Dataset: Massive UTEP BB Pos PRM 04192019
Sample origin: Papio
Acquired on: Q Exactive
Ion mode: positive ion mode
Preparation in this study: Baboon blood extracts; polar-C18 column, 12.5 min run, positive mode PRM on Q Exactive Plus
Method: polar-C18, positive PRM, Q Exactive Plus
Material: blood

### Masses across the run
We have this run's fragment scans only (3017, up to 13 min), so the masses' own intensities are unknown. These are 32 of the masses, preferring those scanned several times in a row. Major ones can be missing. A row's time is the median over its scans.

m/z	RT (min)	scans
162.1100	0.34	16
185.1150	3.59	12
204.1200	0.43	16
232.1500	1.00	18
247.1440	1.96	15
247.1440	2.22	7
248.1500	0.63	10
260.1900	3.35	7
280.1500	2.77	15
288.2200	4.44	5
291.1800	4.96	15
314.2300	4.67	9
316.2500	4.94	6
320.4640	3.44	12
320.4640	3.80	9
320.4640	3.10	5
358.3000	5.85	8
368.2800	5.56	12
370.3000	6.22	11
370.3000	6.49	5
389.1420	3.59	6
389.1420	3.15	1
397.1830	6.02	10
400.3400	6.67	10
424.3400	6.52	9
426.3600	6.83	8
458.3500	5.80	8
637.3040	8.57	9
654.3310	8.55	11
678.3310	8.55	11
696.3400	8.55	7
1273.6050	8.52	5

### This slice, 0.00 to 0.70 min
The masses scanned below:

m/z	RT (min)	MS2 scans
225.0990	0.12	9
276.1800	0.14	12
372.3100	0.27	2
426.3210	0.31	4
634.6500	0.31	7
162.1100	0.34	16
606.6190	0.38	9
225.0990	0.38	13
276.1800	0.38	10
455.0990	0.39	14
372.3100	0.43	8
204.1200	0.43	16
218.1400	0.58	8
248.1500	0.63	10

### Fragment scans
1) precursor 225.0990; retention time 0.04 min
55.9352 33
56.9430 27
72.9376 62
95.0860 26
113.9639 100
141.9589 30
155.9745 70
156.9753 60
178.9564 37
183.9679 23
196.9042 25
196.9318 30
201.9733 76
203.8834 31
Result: Likely inorganic or metal-containing ion.

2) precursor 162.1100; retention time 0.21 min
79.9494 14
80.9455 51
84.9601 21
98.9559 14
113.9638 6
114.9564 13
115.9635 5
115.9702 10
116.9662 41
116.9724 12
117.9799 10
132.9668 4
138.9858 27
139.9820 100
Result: Likely inorganic or metal-containing ion.

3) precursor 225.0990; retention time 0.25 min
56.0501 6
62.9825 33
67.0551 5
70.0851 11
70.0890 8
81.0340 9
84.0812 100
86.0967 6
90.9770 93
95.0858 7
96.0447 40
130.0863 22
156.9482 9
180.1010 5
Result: Likely inorganic or metal-containing ion. This scan alone may not settle the call.

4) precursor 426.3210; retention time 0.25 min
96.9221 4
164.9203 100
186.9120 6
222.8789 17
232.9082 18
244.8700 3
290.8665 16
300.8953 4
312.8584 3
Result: Tentative composition C24H44NO5+. Some main peaks are unassigned, so the spectrum may be mixed.

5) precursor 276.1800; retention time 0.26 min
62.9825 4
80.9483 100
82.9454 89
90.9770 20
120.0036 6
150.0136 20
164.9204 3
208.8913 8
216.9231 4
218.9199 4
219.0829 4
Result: Likely inorganic or metal-containing ion. This scan alone may not settle the call.

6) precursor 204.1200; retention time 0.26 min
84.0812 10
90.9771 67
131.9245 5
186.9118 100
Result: Likely inorganic or metal-containing ion. This scan alone may not settle the call.

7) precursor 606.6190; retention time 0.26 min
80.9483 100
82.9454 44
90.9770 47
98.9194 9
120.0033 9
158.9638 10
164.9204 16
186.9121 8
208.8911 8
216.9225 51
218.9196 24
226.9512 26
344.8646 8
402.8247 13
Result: Likely inorganic or metal-containing ion.

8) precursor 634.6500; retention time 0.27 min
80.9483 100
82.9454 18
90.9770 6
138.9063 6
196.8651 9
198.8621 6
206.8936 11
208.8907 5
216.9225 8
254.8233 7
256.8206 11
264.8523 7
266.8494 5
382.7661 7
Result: Likely inorganic or metal-containing ion.

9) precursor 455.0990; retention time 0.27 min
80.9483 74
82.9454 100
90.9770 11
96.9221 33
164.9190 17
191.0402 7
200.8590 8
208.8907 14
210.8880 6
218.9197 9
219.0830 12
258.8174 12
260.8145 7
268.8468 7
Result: Likely inorganic or metal-containing ion.

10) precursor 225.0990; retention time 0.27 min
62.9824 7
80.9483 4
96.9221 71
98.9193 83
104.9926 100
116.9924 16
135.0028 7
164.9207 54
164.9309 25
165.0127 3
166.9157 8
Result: Likely inorganic or metal-containing ion. This scan alone may not settle the call.

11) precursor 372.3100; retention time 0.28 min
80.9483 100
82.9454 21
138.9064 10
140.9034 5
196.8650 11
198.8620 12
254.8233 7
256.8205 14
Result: Tentative composition C21H42NO4+. This scan alone may not settle the call. Some main peaks are unassigned, so the spectrum may be mixed.

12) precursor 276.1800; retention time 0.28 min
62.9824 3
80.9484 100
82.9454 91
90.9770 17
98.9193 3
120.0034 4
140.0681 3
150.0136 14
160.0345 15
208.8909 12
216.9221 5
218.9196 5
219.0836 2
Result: Likely inorganic or metal-containing ion. This scan alone may not settle the call.

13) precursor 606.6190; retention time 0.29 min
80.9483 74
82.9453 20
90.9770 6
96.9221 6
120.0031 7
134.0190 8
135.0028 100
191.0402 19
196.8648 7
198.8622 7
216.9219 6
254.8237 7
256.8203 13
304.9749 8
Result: Likely inorganic or metal-containing ion.

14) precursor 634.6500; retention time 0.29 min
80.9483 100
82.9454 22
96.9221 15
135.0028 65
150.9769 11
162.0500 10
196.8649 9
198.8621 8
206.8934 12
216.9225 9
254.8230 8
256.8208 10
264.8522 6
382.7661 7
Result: Likely inorganic or metal-containing ion.

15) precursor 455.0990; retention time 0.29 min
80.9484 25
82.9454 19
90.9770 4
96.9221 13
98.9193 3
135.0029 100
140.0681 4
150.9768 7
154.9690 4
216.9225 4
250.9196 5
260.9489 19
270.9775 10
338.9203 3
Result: Likely inorganic or metal-containing ion.

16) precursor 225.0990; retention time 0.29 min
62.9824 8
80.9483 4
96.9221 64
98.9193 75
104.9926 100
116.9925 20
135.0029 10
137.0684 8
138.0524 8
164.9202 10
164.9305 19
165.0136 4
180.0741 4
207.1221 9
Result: Likely inorganic or metal-containing ion. This scan alone may not settle the call.

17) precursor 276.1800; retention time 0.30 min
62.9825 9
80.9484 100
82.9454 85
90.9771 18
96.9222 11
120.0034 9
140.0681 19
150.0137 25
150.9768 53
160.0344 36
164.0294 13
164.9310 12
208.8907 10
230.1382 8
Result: Likely inorganic or metal-containing ion. This scan alone may not settle the call.

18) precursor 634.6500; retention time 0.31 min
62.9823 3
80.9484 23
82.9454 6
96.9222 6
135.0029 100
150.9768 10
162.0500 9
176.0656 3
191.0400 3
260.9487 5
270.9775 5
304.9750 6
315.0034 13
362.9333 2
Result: Likely inorganic or metal-containing ion.

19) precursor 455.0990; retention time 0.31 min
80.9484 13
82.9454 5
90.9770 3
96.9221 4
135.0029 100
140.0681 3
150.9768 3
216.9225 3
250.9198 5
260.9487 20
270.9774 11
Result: Likely inorganic or metal-containing ion.

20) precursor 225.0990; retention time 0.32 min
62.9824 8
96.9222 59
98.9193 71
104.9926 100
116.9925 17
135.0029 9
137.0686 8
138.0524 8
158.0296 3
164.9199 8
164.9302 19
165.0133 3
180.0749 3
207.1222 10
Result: Likely inorganic or metal-containing ion. This scan alone may not settle the call.

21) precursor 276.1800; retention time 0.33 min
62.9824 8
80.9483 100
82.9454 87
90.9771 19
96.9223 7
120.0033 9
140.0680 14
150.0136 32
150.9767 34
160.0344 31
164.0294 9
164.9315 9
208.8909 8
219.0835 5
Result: Likely inorganic or metal-containing ion. This scan alone may not settle the call.

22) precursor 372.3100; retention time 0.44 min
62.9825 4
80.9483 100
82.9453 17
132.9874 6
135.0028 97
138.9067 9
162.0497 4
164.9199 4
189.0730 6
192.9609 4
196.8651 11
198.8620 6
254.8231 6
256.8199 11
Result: Tentative composition C21H42NO4+. This scan alone may not settle the call. Some main peaks are unassigned, so the spectrum may be mixed.

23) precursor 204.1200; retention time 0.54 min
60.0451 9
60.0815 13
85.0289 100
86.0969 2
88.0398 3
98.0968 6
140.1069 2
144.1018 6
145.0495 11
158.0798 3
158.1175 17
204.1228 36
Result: Composition C9H18NO4+; not identified further.
Assigned peaks:
60.0451 = C2H6NO+ (C7H12O3 lost)
60.0815 = C3H10N+ (C6H8O4 lost)
85.0289 = C4H5O2+ (C5H13NO2 lost)
98.0968 = C6H12N+ (C3H6O4 lost)
144.1018 = C7H14NO2+ (C2H4O2 lost)
145.0495 = C6H9O4+ (C3H9N lost)
158.1175 = C8H16NO2+ (CH2O2 lost)
204.1228 = precursor

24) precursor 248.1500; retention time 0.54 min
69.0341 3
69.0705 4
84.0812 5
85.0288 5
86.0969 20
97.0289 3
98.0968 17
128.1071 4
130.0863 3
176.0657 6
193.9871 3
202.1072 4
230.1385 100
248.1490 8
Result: C11H22NO5+; most likely C11H21NO5 as [M+H]+. No structure assigned.
Assigned peaks:
84.0812 = C5H10N+ (C6H12O5 lost)
85.0288 = C4H5O2+ (C7H17NO3 lost)
86.0969 = C5H12N+ (C6H10O5 lost)
98.0968 = C6H12N+ (C5H10O5 lost)
202.1072 = C9H16NO4+ (C2H6O lost)
230.1385 = C11H20NO4+ (H2O lost)
248.1490 = precursor
Chance of each structure for C11H21NO5 [M+H]+:
OCC1OC(O)(CN2CCCCC2)C(O)C1O (12%)
2-(hydroxymethyl)-6-piperidin-1-yloxane-3,4,5-triol, OCC1OC(N2CCCCC2)C(O)C(O)C1O (5%)
not listed (83%)

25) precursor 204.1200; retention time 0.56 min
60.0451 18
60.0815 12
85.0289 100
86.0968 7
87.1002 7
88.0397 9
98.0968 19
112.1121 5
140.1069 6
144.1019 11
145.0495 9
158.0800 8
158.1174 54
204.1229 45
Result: Likely inorganic or metal-containing ion. This scan alone may not settle the call.

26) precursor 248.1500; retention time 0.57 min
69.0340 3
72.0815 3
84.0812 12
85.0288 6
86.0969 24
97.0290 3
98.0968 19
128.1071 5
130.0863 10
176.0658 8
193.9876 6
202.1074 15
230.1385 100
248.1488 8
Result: C11H22NO5+; most likely C11H21NO5 as [M+H]+. No structure assigned.
Assigned peaks:
84.0812 = C5H10N+ (C6H12O5 lost)
85.0288 = C4H5O2+ (C7H17NO3 lost)
86.0969 = C5H12N+ (C6H10O5 lost)
98.0968 = C6H12N+ (C5H10O5 lost)
128.1071 = C7H14NO+ (C4H8O4 lost)
130.0863 = C6H12NO2+ (C5H10O3 lost)
202.1074 = C9H16NO4+ (C2H6O lost)
230.1385 = C11H20NO4+ (H2O lost)
248.1488 = precursor
Chance of each structure for C11H21NO5 [M+H]+:
OCC1OC(O)(CN2CCCCC2)C(O)C1O (12%)
2-(hydroxymethyl)-6-piperidin-1-yloxane-3,4,5-triol, OCC1OC(N2CCCCC2)C(O)C(O)C1O (5%)
not listed (83%)

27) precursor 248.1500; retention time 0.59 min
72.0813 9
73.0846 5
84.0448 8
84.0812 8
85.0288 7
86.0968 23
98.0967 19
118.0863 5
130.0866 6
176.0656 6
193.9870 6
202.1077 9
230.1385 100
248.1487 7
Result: C11H22NO5+; most likely C11H21NO5 as [M+H]+. No structure assigned.
Assigned peaks:
72.0813 = C4H10N+ (C7H12O5 lost)
84.0448 = C4H6NO+ (C7H16O4 lost)
84.0812 = C5H10N+ (C6H12O5 lost)
85.0288 = C4H5O2+ (C7H17NO3 lost)
86.0968 = C5H12N+ (C6H10O5 lost)
98.0967 = C6H12N+ (C5H10O5 lost)
118.0863 = C5H12NO2+ (C6H10O3 lost)
130.0866 = C6H12NO2+ (C5H10O3 lost)
202.1077 = C9H16NO4+ (C2H6O lost)
230.1385 = C11H20NO4+ (H2O lost)
248.1487 = precursor
Chance of each structure for C11H21NO5 [M+H]+:
OCC1OC(O)(CN2CCCCC2)C(O)C1O (12%)
2-(hydroxymethyl)-6-piperidin-1-yloxane-3,4,5-triol, OCC1OC(N2CCCCC2)C(O)C(O)C1O (5%)
not listed (83%)

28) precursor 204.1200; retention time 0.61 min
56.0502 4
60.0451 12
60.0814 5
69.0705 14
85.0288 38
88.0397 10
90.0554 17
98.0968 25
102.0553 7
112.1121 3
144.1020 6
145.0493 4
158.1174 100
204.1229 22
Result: Composition C9H18NO4+; not identified further. Class: Carboxylic acids and derivatives.
Assigned peaks:
60.0451 = C2H6NO+ (C7H12O3 lost)
60.0814 = C3H10N+ (C6H8O4 lost)
69.0705 = C5H9+ (C4H9NO4 lost)
85.0288 = C4H5O2+ (C5H13NO2 lost)
88.0397 = C3H6NO2+ (C6H12O2 lost)
90.0554 = C3H8NO2+ (C6H10O2 lost)
98.0968 = C6H12N+ (C3H6O4 lost)
102.0553 = C4H8NO2+ (C5H10O2 lost)
144.1020 = C7H14NO2+ (C2H4O2 lost)
158.1174 = C8H16NO2+ (CH2O2 lost)
204.1229 = precursor

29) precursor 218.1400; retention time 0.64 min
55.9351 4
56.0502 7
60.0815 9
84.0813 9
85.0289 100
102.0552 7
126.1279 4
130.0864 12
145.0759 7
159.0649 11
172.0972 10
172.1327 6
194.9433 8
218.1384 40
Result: [M]+ of C10H20NO4. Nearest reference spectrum Propionylcarnitine, O(C(=O)CC)C(CC(=O)O)C[N+](C)(C)C; the fit is partial, so an isomer is as likely.
Assigned peaks:
60.0815 = C3H10N+ (C7H10O4 lost)
84.0813 = C5H10N+ (C5H10O4 lost)
85.0289 = C4H5O2+ (C6H15NO2 lost)
159.0649 = C7H11O4+ (C3H9N lost)
218.1384 = precursor

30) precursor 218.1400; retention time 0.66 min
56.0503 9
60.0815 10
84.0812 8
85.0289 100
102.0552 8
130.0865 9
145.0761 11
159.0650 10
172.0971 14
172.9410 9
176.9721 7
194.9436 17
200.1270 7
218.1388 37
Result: Composition C10H20NO4+; not identified further.
Assigned peaks:
56.0503 = C3H6N+ (C7H14O4 lost)
60.0815 = C3H10N+ (C7H10O4 lost)
84.0812 = C5H10N+ (C5H10O4 lost)
85.0289 = C4H5O2+ (C6H15NO2 lost)
102.0552 = C4H8NO2+ (C6H12O2 lost)
130.0865 = C6H12NO2+ (C4H8O2 lost)
159.0650 = C7H11O4+ (C3H9N lost)
172.0971 = C8H14NO3+ (C2H6O lost)
200.1270 = C10H18NO3+ (H2O lost)
218.1388 = precursor

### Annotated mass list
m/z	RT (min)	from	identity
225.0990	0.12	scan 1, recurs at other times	probably an inorganic or metal-containing ion (perhaps background, or a peak's tail)
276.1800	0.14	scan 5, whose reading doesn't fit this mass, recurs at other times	no label (perhaps background, or a peak's tail)
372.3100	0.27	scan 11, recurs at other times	tentatively C21H42NO4+ (the spectrum may be mixed) (perhaps background, or a peak's tail)
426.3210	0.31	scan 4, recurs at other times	tentatively C24H44NO5+ (the spectrum may be mixed) (perhaps background, or a peak's tail)
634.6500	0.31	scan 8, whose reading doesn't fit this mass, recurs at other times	no label (perhaps background, or a peak's tail)
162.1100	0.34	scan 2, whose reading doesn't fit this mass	no label
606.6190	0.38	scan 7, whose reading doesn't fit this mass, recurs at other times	no label (perhaps background, or a peak's tail)
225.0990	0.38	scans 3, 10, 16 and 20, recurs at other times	probably an inorganic or metal-containing ion (perhaps background, or a peak's tail)
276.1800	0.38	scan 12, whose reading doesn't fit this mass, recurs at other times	no label (perhaps background, or a peak's tail)
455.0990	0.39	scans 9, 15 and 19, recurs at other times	probably an inorganic or metal-containing ion (perhaps background, or a peak's tail)
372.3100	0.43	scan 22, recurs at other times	tentatively C21H42NO4+ (the spectrum may be mixed) (perhaps background, or a peak's tail)
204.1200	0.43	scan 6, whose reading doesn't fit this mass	no label
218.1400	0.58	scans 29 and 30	tentatively Propionylcarnitine or an isomer, C10H20NO4 [M]+
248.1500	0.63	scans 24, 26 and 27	probably C11H21NO5 [M+H]+